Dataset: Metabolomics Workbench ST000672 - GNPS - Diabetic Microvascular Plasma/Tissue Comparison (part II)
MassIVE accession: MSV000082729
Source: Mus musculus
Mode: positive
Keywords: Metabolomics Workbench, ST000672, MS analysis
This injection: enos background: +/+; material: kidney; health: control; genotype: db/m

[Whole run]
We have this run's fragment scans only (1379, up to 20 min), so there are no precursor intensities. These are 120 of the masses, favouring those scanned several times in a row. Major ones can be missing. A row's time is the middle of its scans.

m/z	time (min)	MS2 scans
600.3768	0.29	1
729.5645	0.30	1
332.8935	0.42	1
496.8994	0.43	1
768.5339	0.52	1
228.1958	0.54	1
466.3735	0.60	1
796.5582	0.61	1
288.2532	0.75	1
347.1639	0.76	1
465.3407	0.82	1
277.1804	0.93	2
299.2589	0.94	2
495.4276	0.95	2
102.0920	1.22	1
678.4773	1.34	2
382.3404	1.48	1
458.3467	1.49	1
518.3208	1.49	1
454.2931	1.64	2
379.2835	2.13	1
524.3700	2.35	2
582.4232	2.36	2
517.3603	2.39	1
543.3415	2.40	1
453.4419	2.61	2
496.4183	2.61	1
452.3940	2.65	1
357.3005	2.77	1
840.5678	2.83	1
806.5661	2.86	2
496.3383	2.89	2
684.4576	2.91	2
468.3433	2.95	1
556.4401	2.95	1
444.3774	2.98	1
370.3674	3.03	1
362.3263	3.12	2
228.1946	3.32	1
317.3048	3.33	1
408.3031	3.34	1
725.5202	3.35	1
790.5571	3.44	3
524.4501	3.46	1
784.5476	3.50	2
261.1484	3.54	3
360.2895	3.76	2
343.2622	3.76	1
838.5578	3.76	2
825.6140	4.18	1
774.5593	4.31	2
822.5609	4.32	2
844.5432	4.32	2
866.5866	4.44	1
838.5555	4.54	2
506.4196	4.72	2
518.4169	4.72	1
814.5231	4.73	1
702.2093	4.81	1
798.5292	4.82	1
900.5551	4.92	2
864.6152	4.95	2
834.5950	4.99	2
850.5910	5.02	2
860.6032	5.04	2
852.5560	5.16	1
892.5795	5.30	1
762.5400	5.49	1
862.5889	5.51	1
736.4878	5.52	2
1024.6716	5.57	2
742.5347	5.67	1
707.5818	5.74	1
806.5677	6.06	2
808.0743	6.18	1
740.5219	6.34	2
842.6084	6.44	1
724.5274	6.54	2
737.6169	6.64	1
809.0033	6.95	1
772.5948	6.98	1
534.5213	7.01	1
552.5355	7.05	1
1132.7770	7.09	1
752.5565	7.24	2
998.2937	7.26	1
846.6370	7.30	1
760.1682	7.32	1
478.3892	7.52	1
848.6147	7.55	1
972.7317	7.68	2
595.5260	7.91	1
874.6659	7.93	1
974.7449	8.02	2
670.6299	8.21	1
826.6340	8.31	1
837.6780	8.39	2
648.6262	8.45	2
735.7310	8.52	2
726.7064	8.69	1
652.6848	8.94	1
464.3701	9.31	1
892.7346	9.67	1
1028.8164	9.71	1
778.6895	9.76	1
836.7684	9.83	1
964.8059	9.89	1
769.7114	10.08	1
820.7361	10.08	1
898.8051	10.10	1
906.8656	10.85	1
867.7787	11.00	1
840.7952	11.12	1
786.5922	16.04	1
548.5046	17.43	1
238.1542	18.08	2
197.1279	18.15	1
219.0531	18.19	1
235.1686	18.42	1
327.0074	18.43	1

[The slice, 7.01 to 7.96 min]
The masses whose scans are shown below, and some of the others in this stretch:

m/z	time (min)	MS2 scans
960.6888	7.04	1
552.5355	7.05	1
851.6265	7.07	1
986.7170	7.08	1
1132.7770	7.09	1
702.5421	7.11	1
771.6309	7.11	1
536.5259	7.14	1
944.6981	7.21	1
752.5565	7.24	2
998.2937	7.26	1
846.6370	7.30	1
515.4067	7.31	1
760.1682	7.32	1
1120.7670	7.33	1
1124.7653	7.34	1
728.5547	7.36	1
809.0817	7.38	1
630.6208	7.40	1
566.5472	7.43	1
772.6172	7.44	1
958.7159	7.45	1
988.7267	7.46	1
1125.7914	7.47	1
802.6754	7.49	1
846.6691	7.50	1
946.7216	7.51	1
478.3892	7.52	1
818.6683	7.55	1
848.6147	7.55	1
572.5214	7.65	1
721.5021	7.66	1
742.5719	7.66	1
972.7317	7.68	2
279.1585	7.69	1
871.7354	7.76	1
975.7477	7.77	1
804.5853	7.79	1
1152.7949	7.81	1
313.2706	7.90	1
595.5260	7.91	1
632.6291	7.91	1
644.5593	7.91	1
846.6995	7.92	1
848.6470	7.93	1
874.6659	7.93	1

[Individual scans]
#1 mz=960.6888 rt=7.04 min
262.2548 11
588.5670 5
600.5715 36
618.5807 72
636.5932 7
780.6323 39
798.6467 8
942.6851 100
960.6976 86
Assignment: Losses from the precursor: H2O to 942.6851, C6H12O6 to 780.6323.

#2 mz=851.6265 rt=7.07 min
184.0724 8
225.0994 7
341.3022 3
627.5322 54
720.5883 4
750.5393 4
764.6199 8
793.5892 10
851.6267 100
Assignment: Ion formula probably C48H88N2O8P+. This ion alone may not settle the call.

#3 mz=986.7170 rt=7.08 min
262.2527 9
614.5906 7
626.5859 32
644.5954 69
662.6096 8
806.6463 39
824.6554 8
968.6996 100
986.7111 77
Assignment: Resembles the [M+H]+ spectrum of Hex2Cer 42:3;O2 (m/z 970.7189); the precursor differs by +O. That gives C54H99NO14 ([M+H]+). Suggests an extra oxygen (hydroxylated or oxidized form). The scaffold is a hypothesis.
Assigned peaks:
986.7111 = C54H100NO14+ precursor
968.6996 = C54H98NO13+ (H2O lost)
626.5859 = C42H76NO2+
614.5906 = C41H76NO2+
262.2527 = C18H32N+

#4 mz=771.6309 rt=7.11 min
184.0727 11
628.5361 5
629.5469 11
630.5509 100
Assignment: A weak lead: SM 39:2;O2, C44H87N2O6P, [M+H]+. Estimated probability 0.65.

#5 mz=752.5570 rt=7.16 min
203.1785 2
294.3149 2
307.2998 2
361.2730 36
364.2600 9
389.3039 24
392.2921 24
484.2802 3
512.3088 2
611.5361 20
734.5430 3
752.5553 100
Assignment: Lipid PE O-38:5 (C43H78NO7P, [M+H]+); chains and positions are not fixed. Estimated probability 0.95.
Assigned peaks:
752.5553 = C43H79NO7P+ precursor
484.2802 = C25H43NO6P+
389.3039 = C25H41O3+
364.2600 = C18H39NO4P+
361.2730 = C23H37O3+
307.2998 = C21H39O+
294.3149 = C20H40N+
203.1785 = C15H23+

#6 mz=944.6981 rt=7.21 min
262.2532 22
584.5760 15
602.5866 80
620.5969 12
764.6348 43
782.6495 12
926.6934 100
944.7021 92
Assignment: A weak lead: Hex2Cer 40:2;O2, C52H97NO13, [M+H]+. Estimated probability 0.61.
Assigned peaks:
944.7021 = C52H98NO13+ precursor
926.6934 = C52H96NO12+ (H2O lost)
782.6495 = C46H88NO8+
620.5969 = C40H78NO3+
602.5866 = C40H76NO2+
584.5760 = C40H74NO+
262.2532 = C18H32N+

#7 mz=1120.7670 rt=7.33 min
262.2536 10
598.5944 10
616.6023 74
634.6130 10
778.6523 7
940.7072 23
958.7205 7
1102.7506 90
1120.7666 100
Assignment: Ion C59H110NO18+, likely [M+H]+ of C59H109NO18; structure open. Estimated probability 1.00. Likely class: Sphingolipids.
Structure candidates for C59H109NO18 [M+H]+, most likely first:
CCCCCCCCCC=CCCC=CC(O)C(COC1OC(CO)C(OC2OC(CO)C(OC3OC(CO)C(O)C(O)C3O)C(O)C2O)C(O)C1O)NC(=O)CCCCCCCCCCCCCCCCCCCCCC: 0.45
CCCCCCCCCCCCCCCCCCCCCCCCCCCCCC=CCCC=CC(O)C(COC1OC(CO)C(OC2OC(CO)C(OC3OC(CO)C(O)C(O)C3O)C(O)C2O)C(O)C1O)NC(=O)CC: 0.08
CCCCCCCCCCCCCCCCCCCCCCCCCCCCC=CCCC=CC(O)C(COC1OC(CO)C(OC2OC(CO)C(OC3OC(CO)C(O)C(O)C3O)C(O)C2O)C(O)C1O)NC(=O)CCC: 0.05
none of these: 0.42
Assigned peaks:
1120.7666 = C59H110NO18+ precursor
958.7205 = C53H100NO13+
940.7072 = C53H98NO12+
778.6523 = C47H88NO7+
634.6130 = C41H80NO3+
616.6023 = C41H78NO2+
262.2536 = C18H32N+

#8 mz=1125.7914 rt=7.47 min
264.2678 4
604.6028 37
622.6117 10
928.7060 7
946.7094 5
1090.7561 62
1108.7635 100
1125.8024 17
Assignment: The ion is C58H113N2O18+.

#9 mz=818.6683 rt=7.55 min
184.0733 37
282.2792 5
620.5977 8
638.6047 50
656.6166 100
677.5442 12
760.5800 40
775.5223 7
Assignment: Losses from the precursor: C6H10O5 to 656.6166, C6H12O6 to 638.6047.

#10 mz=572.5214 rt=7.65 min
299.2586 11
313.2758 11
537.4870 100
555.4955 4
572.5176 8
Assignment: Ion formula probably C34H70NO5+.
Assigned peaks:
555.4955 = C34H67O5+ (NH3 lost)
537.4870 = C34H65O4+ (H2O + NH3 lost)
313.2758 = C19H37O3+
299.2586 = C18H35O3+

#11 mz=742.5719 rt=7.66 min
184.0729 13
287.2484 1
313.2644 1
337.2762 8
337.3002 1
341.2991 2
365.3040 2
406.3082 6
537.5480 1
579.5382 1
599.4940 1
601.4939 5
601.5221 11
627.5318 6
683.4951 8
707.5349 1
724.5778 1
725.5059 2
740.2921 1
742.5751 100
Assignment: Likely the lipid PC O-34:3 (C42H80NO7P, [M+H]+). Estimated probability 0.73.
Assigned peaks:
742.5751 = C42H81NO7P+ precursor
707.5349 = C42H76O6P+ (H2O + NH3 lost)
601.5221 = C39H69O4+
601.4939 = C35H70O5P+
365.3040 = C23H41O3+

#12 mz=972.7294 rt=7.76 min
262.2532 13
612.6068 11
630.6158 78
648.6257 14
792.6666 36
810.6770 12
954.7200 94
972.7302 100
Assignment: The ion is C54H102NO13+. Estimated probability 1.00. Likely class: Sphingolipids.
Assigned peaks:
972.7302 = C54H102NO13+ precursor
954.7200 = C54H100NO12+ (H2O lost)
810.6770 = C48H92NO8+
792.6666 = C48H90NO7+
648.6257 = C42H82NO3+
630.6158 = C42H80NO2+
612.6068 = C42H78NO+
262.2532 = C18H32N+

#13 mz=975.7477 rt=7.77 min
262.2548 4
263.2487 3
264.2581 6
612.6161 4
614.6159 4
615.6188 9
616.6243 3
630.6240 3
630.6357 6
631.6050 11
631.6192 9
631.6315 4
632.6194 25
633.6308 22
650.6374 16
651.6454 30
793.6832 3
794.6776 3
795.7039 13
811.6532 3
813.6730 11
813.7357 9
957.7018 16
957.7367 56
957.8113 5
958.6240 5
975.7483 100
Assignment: Losses from the precursor: H2O to 957.7367, C12H20O10 to 651.6454.

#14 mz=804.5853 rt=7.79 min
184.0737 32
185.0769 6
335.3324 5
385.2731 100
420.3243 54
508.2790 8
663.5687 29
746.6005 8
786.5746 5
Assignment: The ion is C47H83NO7P+. Estimated probability 0.95. Likely class: Glycerophospholipids.
Assigned peaks:
786.5746 = C47H81NO6P+ (H2O lost)
508.2790 = C27H43NO6P+
335.3324 = C23H43O+

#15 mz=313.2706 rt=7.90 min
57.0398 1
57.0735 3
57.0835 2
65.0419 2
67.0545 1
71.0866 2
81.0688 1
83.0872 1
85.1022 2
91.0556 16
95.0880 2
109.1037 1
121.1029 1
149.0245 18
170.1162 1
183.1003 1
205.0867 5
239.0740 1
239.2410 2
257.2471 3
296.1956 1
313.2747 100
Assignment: The ion is C19H37O3+. May be an in-source fragment.

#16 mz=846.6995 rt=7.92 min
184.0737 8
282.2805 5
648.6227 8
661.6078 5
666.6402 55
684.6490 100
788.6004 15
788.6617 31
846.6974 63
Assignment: Ion C48H96NO10+, likely [M+H]+ of C48H95NO10; structure open. Estimated probability 0.96.
Assigned peaks:
846.6974 = C48H96NO10+ precursor
788.6617 = C45H90NO9+ (C3H6O lost)
684.6490 = C42H86NO5+
666.6402 = C42H84NO4+
282.2805 = C18H36NO+

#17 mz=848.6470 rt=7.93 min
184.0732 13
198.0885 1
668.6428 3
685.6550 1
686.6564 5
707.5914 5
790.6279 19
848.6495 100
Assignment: Level 3: PC O-42:6 | C50H90NO7P | [M+H]+. Only the total of carbons and double bonds is known.
Assigned peaks:
848.6495 = C50H91NO7P+ precursor
790.6279 = C48H87O6P+•
685.6550 = C46H85O3+
198.0885 = C6H17NO4P+

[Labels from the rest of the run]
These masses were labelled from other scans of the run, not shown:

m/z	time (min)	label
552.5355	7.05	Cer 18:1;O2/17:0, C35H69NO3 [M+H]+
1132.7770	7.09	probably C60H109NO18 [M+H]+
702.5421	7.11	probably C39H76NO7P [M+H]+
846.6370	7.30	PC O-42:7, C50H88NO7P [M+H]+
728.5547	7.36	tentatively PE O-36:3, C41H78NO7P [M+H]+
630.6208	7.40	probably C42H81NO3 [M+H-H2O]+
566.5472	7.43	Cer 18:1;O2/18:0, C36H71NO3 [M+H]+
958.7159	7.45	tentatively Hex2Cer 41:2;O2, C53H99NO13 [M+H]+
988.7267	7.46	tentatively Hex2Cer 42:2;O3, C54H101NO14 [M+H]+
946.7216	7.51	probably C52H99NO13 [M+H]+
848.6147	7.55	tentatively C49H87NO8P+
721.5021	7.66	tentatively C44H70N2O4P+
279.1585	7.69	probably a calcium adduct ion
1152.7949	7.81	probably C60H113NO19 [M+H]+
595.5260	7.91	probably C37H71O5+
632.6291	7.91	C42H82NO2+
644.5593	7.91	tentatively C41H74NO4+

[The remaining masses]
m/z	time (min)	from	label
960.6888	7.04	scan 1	no label
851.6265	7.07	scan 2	tentatively C48H88N2O8P+
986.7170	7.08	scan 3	probably C54H99NO14 [M+H]+
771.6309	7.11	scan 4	tentatively SM 39:2;O2, C44H87N2O6P [M+H]+
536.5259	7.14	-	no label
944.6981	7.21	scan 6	tentatively Hex2Cer 40:2;O2, C52H97NO13 [M+H]+
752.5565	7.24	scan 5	PE O-38:5, C43H78NO7P [M+H]+
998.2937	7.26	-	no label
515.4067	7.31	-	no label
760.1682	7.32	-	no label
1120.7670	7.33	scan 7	probably C59H109NO18 [M+H]+
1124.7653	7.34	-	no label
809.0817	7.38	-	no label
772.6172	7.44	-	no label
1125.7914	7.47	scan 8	probably C58H113N2O18+
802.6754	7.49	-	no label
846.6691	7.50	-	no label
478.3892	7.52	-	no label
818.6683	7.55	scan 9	no label
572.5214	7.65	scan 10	tentatively C34H70NO5+
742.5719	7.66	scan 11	likely PC O-34:3, C42H80NO7P [M+H]+
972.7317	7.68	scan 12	C54H102NO13+
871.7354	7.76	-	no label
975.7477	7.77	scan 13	no label
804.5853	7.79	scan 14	C47H83NO7P+
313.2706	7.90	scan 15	probably C19H37O3+
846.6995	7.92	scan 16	probably C48H95NO10 [M+H]+
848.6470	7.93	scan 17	PC O-42:6, C50H90NO7P [M+H]+
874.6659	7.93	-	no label